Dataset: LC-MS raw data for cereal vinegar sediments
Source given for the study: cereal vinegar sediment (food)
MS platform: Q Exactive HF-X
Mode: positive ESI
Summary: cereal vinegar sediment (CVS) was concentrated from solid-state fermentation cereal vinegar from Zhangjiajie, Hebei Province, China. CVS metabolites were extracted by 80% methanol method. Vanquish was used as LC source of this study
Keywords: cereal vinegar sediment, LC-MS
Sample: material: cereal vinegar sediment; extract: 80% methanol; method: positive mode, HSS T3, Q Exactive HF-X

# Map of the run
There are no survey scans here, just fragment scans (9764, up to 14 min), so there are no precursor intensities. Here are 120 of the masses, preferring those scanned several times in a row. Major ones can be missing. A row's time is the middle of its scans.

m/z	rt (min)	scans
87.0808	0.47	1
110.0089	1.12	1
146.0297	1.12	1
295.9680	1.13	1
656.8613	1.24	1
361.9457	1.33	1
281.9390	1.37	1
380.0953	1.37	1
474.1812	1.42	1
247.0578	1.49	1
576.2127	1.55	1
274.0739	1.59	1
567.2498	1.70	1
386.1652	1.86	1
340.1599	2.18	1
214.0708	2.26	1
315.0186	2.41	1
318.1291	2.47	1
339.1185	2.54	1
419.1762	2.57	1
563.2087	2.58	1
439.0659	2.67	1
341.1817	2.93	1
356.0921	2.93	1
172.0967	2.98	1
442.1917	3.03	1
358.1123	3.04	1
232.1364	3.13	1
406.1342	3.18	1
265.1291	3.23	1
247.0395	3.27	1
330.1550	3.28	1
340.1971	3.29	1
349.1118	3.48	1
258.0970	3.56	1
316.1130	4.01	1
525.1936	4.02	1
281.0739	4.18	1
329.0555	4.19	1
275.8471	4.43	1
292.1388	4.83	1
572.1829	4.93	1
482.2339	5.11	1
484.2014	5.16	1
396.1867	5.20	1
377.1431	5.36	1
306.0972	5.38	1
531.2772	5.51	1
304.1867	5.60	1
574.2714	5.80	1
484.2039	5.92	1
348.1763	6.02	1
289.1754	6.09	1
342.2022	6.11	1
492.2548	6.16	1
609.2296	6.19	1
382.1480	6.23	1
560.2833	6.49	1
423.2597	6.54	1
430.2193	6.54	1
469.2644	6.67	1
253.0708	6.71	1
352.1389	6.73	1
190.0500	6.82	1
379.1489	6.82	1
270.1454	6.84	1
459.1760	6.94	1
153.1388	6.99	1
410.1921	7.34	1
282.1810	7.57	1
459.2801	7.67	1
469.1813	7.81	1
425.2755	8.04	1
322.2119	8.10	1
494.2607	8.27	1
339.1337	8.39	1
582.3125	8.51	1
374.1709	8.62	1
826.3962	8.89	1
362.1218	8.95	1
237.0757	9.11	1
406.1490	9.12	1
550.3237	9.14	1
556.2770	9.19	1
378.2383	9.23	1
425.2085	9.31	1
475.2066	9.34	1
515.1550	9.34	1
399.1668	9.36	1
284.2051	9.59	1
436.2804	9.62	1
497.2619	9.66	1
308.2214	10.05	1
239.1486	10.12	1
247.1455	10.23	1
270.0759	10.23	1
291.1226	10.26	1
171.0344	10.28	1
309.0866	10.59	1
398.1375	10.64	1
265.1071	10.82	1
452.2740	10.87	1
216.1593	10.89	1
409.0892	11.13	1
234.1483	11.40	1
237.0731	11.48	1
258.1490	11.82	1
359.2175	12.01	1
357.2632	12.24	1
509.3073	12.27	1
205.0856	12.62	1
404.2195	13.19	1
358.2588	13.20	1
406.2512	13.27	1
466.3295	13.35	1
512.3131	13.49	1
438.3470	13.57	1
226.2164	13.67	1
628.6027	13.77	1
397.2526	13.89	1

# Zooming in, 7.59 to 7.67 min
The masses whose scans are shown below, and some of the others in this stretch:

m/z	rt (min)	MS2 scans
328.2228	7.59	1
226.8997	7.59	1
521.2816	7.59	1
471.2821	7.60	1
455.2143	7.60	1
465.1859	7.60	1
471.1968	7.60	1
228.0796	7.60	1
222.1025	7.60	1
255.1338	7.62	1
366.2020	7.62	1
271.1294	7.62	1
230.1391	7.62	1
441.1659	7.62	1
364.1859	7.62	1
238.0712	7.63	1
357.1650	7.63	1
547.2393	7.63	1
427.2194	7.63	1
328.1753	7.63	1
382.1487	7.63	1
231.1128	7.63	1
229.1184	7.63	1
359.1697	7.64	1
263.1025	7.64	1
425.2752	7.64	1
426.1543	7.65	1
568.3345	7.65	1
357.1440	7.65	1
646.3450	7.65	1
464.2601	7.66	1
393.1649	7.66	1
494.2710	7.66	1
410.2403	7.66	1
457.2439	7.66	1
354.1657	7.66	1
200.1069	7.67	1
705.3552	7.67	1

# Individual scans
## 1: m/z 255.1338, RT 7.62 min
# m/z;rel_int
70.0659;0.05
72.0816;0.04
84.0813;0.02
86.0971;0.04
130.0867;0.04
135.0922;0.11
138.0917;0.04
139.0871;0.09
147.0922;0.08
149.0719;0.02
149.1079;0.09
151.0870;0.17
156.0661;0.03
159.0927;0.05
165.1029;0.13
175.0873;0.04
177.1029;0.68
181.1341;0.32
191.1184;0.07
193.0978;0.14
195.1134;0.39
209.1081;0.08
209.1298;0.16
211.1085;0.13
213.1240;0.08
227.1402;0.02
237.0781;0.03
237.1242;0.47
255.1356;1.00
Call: The ion is C12H19N2O4+. Confidence 0.99.
Fragment ions:
- 255.1356: C12H19N2O4+ (precursor)
- 237.1242: C12H17N2O3+ loss of H2O
- 213.1240: C10H17N2O3+ loss of C2H2O
- 211.1085: C10H15N2O3+ loss of C2H4O
- 209.1298: C11H17N2O2+ loss of CH2O2
- 195.1134: C10H15N2O2+ loss of C2H4O2
- 193.0978: C10H13N2O2+ loss of C2H6O2
- 191.1184: C11H15N2O+ loss of CH2O2 + H2O
- 181.1341: C10H17N2O+ loss of C2H2O3
- 177.1029: C10H13N2O+ loss of C2H6O3
- 175.0873: C10H11N2O+
- 165.1029: C9H13N2O+ loss of C3H6O3
- 159.0927: C10H11N2+
- 151.0870: C8H11N2O+ loss of C4H8O3
- 149.1079: C9H13N2+ loss of C3H6O4
- 147.0922: C9H11N2+ loss of C3H8O4
- 139.0871: C7H11N2O+ loss of C5H8O3
- 138.0917: C8H12NO+ loss of C4H7NO3
- 135.0922: C8H11N2+ loss of C4H8O4
- 130.0867: C6H12NO2+ loss of C6H7NO2
- 86.0971: C5H12N+ loss of C7H7NO4
- 72.0816: C4H10N+ loss of C8H9NO4
- 70.0659: C4H8N+ loss of C8H11NO4

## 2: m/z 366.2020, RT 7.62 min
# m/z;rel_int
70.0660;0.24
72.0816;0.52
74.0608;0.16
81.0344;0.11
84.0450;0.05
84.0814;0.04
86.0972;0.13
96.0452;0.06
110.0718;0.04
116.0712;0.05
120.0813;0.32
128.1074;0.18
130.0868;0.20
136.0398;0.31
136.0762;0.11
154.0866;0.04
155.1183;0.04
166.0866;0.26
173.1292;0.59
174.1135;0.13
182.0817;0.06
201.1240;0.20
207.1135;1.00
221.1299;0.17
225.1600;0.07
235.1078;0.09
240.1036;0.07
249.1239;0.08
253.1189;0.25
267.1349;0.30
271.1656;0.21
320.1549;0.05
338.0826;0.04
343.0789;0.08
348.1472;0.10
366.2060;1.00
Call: Tentatively Val-Thr-Phe, CC(C)C(N)C(=O)NC(C(=O)NC(Cc1ccccc1)C(=O)O)C(C)O or a related isomer (C18H27N3O5, [M+H]+). Confidence 0.51.
Fragment ions:
- 366.2060: C18H28N3O5+ (precursor)
- 271.1656: C13H23N2O4+ loss of C5H5NO
- 267.1349: C13H19N2O4+ loss of C5H9NO
- 253.1189: C12H17N2O4+ loss of C6H11NO
- 249.1239: C13H17N2O3+ loss of C5H11NO2
- 240.1036: C15H14NO2+
- 225.1600: C12H21N2O2+ loss of C6H7NO3
- 221.1299: C12H17N2O2+ loss of C6H11NO3
- 207.1135: C11H15N2O2+ loss of C7H13NO3
- 201.1240: C9H17N2O3+ loss of C9H11NO2
- 182.0817: C9H12NO3+ loss of C9H16N2O2
- 174.1135: C8H16NO3+ loss of C10H12N2O2
- 173.1292: C8H17N2O2+ loss of C10H11NO3
- 166.0866: C9H12NO2+
- 155.1183: C8H15N2O+
- 154.0866: C8H12NO2+
- 136.0762: C8H10NO+
- 136.0398: C7H6NO2+
- 130.0868: C6H12NO2+
- 128.1074: C7H14NO+
- 120.0813: C8H10N+
- 116.0712: C5H10NO2+
- 110.0718: C5H8N3+
- 96.0452: C5H6NO+
- 86.0972: C5H12N+
- 84.0814: C5H10N+
- 84.0450: C4H6NO+
- 81.0344: C5H5O+
- 74.0608: C3H8NO+
- 72.0816: C4H10N+
- 70.0660: C4H8N+
Possible structures for C18H27N3O5 [M+H]+ (probability):
- Val-Thr-Phe, CC(C)C(N)C(=O)NC(C(=O)NC(Cc1ccccc1)C(=O)O)C(C)O (0.15)
- not listed (0.85)

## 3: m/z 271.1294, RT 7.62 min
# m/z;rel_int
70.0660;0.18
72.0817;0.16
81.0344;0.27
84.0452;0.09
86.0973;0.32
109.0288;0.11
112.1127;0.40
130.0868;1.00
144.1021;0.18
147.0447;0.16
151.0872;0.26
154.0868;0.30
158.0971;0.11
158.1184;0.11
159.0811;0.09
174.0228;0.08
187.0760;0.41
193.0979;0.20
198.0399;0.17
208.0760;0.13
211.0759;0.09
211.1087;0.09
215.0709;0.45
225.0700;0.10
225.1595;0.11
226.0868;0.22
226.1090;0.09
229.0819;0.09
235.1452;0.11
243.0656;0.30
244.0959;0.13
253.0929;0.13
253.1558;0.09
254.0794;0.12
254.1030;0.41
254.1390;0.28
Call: Losses from the precursor: NH3 to 254.1030. By mass alone: 158.1184 C8H16NO2+, 154.0868 C8H12NO2+, 151.0872 C8H11N2O+, 144.1021 C7H14NO2+, 130.0868 C6H12NO2+, 112.1127 C7H14N+, 109.0288 C6H5O2+, 86.0973 C5H12N+, 84.0452 C4H6NO+, 81.0344 C5H5O+, 70.0660 C4H8N+. Often a marker: 86.0973 (leucine or isoleucine immonium), 70.0660 (proline immonium); isomers are possible.

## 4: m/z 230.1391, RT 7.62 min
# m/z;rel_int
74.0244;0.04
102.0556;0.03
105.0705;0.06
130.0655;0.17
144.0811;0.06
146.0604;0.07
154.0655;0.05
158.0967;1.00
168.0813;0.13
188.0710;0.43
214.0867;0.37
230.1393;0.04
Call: Unknown.

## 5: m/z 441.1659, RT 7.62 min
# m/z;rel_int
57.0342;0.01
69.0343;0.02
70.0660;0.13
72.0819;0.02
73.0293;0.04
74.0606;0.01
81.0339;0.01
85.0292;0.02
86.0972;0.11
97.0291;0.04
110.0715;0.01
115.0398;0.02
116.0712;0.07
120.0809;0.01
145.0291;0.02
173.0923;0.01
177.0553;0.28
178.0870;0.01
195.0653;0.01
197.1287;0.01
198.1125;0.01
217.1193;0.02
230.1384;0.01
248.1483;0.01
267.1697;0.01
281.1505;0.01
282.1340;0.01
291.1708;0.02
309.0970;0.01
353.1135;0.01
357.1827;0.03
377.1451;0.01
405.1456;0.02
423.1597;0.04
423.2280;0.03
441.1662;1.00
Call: By mass alone: 116.0712 C5H10NO2+, 115.0398 C5H7O3+, 110.0715 C5H8N3+, 97.0291 C5H5O2+, 86.0972 C5H12N+, 85.0292 C4H5O2+, 73.0293 C3H5O2+, 70.0660 C4H8N+, 69.0343 C4H5O+. Often a marker: 86.0972 (leucine or isoleucine immonium), 70.0660 (proline immonium); isomers are possible. Tentative formulas, best first: C23H25N2O7+ 0.29.

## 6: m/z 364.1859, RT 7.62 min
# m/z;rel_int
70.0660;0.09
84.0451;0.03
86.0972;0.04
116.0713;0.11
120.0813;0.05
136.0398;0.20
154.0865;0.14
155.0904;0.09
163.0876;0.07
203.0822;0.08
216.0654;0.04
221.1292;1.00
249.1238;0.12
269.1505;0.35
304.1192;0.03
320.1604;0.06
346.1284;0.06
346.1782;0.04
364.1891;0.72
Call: Best ion formula, uncertain: C18H26N3O5+. This spectrum alone may not be enough to confirm it. Confidence 0.57.
Fragment ions:
- 364.1891: C18H26N3O5+ (precursor)
- 269.1505: C13H21N2O4+ loss of C5H5NO
- 249.1238: C13H17N2O3+ loss of C5H9NO2
- 221.1292: C12H17N2O2+ loss of C6H9NO3
- 203.0822: C11H11N2O2+ loss of C7H15NO3
- 163.0876: C9H11N2O+
- 154.0865: C8H12NO2+
- 136.0398: C7H6NO2+
- 120.0813: C8H10N+
- 116.0713: C5H10NO2+
- 86.0972: C5H12N+
- 70.0660: C4H8N+
Possible structures for C18H25N3O5 [M+H]+ (probability):
- Thr-Pro-Phe, CC(O)C(N)C(=O)N1CCCC1C(=O)NC(Cc1ccccc1)C(=O)O (0.39)
- not listed (0.61)

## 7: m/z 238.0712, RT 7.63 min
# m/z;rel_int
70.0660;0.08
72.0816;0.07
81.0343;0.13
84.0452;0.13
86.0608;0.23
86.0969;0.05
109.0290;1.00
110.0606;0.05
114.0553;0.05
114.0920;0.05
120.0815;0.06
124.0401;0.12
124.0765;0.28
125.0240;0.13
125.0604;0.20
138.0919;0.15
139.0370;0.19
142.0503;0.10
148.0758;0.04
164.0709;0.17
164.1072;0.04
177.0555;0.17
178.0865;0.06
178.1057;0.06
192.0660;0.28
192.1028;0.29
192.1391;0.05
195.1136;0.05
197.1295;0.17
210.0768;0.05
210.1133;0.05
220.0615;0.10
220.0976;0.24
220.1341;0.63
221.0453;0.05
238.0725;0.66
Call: C11H12NO5+; most likely C11H11NO5 as [M+H]+. No structure assigned. Confidence 0.82.
Fragment ions:
- 238.0725: C11H12NO5+ (precursor)
- 221.0453: C11H9O5+ loss of NH3
- 220.0615: C11H10NO4+ loss of H2O
- 210.0768: C10H12NO4+ loss of CO
- 192.0660: C10H10NO3+ loss of CH2O2
- 177.0555: C10H9O3+ loss of CH3NO2
- 164.0709: C9H10NO2+ loss of C2H2O3
- 148.0758: C9H10NO+ loss of C2H2O4
- 142.0503: C6H8NO3+ loss of C5H4O2
- 138.0919: C8H12NO+ loss of C3O4
- 125.0604: C7H9O2+ loss of C4H3NO3
- 125.0240: C6H5O3+ loss of C5H7NO2
- 124.0765: C7H10NO+ loss of C4H2O4
- 124.0401: C6H6NO2+ loss of C5H6O3
- 120.0815: C8H10N+ loss of C3H2O5
- 114.0553: C5H8NO2+ loss of C6H4O3
- 110.0606: C6H8NO+ loss of C5H4O4
- 109.0290: C6H5O2+ loss of C5H7NO3
- 86.0608: C4H8NO+ loss of C7H4O4
- 84.0452: C4H6NO+ loss of C7H6O4
- 81.0343: C5H5O+ loss of C6H7NO4
- 70.0660: C4H8N+ loss of C7H4O5

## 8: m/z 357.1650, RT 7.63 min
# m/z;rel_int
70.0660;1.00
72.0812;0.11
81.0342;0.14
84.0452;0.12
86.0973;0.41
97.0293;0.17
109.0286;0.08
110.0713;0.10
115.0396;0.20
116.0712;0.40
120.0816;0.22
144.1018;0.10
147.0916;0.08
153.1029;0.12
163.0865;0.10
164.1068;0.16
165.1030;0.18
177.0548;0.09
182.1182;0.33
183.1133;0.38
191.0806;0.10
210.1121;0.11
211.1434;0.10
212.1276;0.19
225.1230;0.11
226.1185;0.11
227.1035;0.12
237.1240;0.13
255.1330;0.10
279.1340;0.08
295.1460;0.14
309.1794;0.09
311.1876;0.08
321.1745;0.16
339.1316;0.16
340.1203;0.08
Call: Best ion formula, uncertain: C16H25N2O7+. This ion alone may not settle the call. Confidence 0.77.
Fragment ions:
- 339.1316: C16H21NO7+•
- 237.1240: C12H17N2O3+ loss of C4H8O4
- 227.1035: C10H15N2O4+ loss of C6H10O3
- 183.1133: C9H15N2O2+ loss of C7H10O5
- 182.1182: C10H16NO2+ loss of C6H9NO5
- 177.0548: C10H9O3+ loss of C6H16N2O4
- 165.1030: C9H13N2O+ loss of C7H12O6
- 164.1068: C10H14NO+ loss of C6H11NO6
- 163.0865: C9H11N2O+ loss of C7H14O6
- 153.1029: C8H13N2O+
- 147.0916: C9H11N2+
- 144.1018: C7H14NO2+
- 120.0816: C8H10N+
- 116.0712: C5H10NO2+
- 115.0396: C5H7O3+
- 109.0286: C6H5O2+
- 97.0293: C5H5O2+
- 86.0973: C5H12N+
- 84.0452: C4H6NO+
- 81.0342: C5H5O+
- 72.0812: C4H10N+
- 70.0660: C4H8N+

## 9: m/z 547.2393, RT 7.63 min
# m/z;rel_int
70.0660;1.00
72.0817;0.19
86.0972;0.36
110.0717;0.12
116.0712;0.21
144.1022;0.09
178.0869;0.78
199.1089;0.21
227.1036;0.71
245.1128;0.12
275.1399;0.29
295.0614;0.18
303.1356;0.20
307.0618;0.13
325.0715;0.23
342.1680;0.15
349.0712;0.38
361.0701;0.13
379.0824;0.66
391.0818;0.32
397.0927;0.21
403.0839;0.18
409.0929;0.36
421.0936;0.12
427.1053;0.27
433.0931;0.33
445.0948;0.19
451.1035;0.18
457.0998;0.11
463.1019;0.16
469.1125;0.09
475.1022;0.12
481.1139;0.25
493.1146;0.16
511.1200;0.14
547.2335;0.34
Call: By mass alone: 144.1022 C7H14NO2+, 116.0712 C5H10NO2+, 110.0717 C5H8N3+, 86.0972 C5H12N+, 72.0817 C4H10N+, 70.0660 C4H8N+. Often a marker: 86.0972 (leucine or isoleucine immonium), 70.0660 (proline immonium); isomers are possible.

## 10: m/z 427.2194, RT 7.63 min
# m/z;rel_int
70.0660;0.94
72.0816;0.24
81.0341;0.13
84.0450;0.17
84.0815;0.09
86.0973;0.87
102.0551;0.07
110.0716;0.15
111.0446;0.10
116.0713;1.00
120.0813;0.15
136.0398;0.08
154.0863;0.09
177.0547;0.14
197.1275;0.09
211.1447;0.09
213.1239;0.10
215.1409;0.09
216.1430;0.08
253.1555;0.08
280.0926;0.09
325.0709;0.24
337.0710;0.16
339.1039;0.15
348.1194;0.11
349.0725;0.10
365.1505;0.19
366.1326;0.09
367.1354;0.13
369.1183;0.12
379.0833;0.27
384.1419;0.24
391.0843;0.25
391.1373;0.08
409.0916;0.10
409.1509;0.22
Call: Best ion formula, uncertain: C19H31N4O7+. This ion alone may not settle the call. Confidence 0.62.
Fragment ions:
- 253.1555: C13H21N2O3+ loss of C6H10N2O4
- 215.1409: C10H19N2O3+
- 213.1239: C10H17N2O3+
- 211.1447: C11H19N2O2+
- 177.0547: C10H9O3+
- 154.0863: C8H12NO2+
- 136.0398: C7H6NO2+
- 120.0813: C8H10N+
- 116.0713: C5H10NO2+
- 111.0446: C6H7O2+
- 110.0716: C5H8N3+
- 102.0551: C4H8NO2+
- 86.0973: C5H12N+
- 84.0815: C5H10N+
- 84.0450: C4H6NO+
- 81.0341: C5H5O+
- 72.0816: C4H10N+
- 70.0660: C4H8N+

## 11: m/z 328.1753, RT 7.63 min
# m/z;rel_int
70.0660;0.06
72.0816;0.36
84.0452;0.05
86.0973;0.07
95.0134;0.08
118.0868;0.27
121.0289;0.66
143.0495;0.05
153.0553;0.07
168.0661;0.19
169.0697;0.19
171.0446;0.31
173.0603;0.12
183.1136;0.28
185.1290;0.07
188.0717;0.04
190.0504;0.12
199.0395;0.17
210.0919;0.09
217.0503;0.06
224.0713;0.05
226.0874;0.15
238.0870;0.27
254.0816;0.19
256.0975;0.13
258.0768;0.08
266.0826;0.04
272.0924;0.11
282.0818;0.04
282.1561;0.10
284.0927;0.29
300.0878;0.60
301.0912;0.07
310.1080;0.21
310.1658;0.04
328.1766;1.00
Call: Likely calcium adduct ion: CaC10H30N3O6+. Confidence 0.53.

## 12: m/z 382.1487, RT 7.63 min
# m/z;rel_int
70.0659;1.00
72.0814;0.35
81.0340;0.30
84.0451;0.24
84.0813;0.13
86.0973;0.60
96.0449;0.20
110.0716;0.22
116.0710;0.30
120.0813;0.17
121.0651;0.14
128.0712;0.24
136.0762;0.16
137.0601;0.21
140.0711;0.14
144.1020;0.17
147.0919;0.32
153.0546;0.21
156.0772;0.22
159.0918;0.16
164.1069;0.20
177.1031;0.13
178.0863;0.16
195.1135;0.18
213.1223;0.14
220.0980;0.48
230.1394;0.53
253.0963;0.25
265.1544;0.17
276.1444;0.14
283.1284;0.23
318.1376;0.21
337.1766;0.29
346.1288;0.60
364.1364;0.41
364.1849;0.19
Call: Losses from the precursor: 2 H2O to 346.1288, C6H10O5 to 220.0980. By mass alone: 159.0918 C10H11N2+, 156.0772 C6H10N3O2+, 147.0919 C9H11N2+, 140.0711 C7H10NO2+, 136.0762 C8H10NO+, 128.0712 C6H10NO2+, 121.0651 C8H9O+, 120.0813 C8H10N+, 116.0710 C5H10NO2+, 110.0716 C5H8N3+, 96.0449 C5H6NO+, 86.0973 C5H12N+, 84.0813 C5H10N+, 84.0451 C4H6NO+, 81.0340 C5H5O+, 72.0814 C4H10N+, 70.0659 C4H8N+. Often a marker: 159.0918 (tryptophan immonium), 136.0762 (tyrosine immonium), 120.0813 (phenylalanine immonium); isomers are possible.

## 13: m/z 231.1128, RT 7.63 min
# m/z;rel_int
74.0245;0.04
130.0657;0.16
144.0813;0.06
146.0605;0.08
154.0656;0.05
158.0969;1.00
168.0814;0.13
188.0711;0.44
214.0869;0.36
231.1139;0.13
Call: Putatively Tetrahydroharman-3-carboxylic acid (C13H14N2O2, [M+H]+): O=C(O)C1Cc2c([nH]c3ccccc23)C(C)N1. Class: Harmala alkaloids.
Fragment ions:
- 231.1139: C13H15N2O2+ (precursor)
- 214.0869: C13H12NO2+ loss of NH3
- 188.0711: C11H10NO2+ loss of C2H5N
- 168.0814: C12H10N+ loss of CH5NO2
- 158.0969: C11H12N+ loss of C2H3NO2
- 154.0656: C11H8N+ loss of C2H7NO2
- 146.0605: C9H8NO+ loss of C4H7NO
- 144.0813: C10H10N+ loss of C3H5NO2
- 130.0657: C9H8N+ indolylmethyl (quinolinium)
- 74.0245: C2H4NO2+ loss of C11H11N

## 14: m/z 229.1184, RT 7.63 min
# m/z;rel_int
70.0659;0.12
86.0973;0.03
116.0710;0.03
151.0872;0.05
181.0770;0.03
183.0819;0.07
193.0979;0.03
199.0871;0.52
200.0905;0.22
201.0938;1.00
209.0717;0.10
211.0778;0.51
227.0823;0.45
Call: The ion is C10H17N2O4+. This scan alone may not settle the call.

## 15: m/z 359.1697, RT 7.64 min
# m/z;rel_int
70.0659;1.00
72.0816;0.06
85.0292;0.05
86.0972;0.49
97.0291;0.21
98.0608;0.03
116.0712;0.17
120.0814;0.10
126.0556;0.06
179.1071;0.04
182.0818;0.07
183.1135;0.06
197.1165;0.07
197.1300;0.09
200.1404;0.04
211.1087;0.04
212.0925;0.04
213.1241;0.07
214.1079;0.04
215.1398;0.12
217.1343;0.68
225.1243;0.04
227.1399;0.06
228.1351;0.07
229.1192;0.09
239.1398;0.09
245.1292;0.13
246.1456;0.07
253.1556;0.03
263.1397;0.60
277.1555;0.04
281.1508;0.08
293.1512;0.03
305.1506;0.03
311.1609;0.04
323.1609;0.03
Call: By mass alone: 126.0556 C6H8NO2+, 120.0814 C8H10N+, 116.0712 C5H10NO2+, 97.0291 C5H5O2+, 86.0972 C5H12N+, 72.0816 C4H10N+, 70.0659 C4H8N+. Often a marker: 86.0972 (leucine or isoleucine immonium), 70.0659 (proline immonium); isomers are possible.

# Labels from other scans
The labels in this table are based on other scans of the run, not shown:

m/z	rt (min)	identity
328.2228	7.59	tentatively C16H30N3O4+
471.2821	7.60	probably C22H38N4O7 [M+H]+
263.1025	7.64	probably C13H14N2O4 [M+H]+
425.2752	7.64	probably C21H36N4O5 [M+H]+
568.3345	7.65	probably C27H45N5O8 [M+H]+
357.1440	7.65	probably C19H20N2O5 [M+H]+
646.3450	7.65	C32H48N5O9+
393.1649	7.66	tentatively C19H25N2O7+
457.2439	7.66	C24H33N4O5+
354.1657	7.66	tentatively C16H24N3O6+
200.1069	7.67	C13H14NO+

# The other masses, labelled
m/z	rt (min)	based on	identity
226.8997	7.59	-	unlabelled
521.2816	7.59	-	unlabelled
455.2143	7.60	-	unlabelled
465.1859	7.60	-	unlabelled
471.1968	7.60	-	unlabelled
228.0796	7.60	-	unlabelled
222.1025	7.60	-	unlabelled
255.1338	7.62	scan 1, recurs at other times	C12H19N2O4+ (perhaps background, or a peak's tail)
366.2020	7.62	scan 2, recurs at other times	tentatively Val-Thr-Phe or an isomer, C18H27N3O5 [M+H]+ (perhaps background, or a peak's tail)
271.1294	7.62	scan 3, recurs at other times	unlabelled (perhaps background, or a peak's tail)
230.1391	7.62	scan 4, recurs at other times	unlabelled (perhaps background, or a peak's tail)
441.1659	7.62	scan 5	unlabelled
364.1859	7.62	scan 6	tentatively C18H26N3O5+
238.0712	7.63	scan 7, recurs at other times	probably C11H11NO5 [M+H]+ (perhaps background, or a peak's tail)
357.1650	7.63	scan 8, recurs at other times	tentatively C16H25N2O7+ (perhaps background, or a peak's tail)
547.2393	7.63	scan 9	unlabelled
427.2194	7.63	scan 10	tentatively C19H31N4O7+
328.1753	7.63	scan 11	probably a calcium adduct ion
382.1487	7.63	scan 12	unlabelled
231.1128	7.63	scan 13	putatively Tetrahydroharman-3-carboxylic acid, C13H14N2O2 [M+H]+
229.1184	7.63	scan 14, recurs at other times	probably C10H17N2O4+ (perhaps background, or a peak's tail)
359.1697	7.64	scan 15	unlabelled
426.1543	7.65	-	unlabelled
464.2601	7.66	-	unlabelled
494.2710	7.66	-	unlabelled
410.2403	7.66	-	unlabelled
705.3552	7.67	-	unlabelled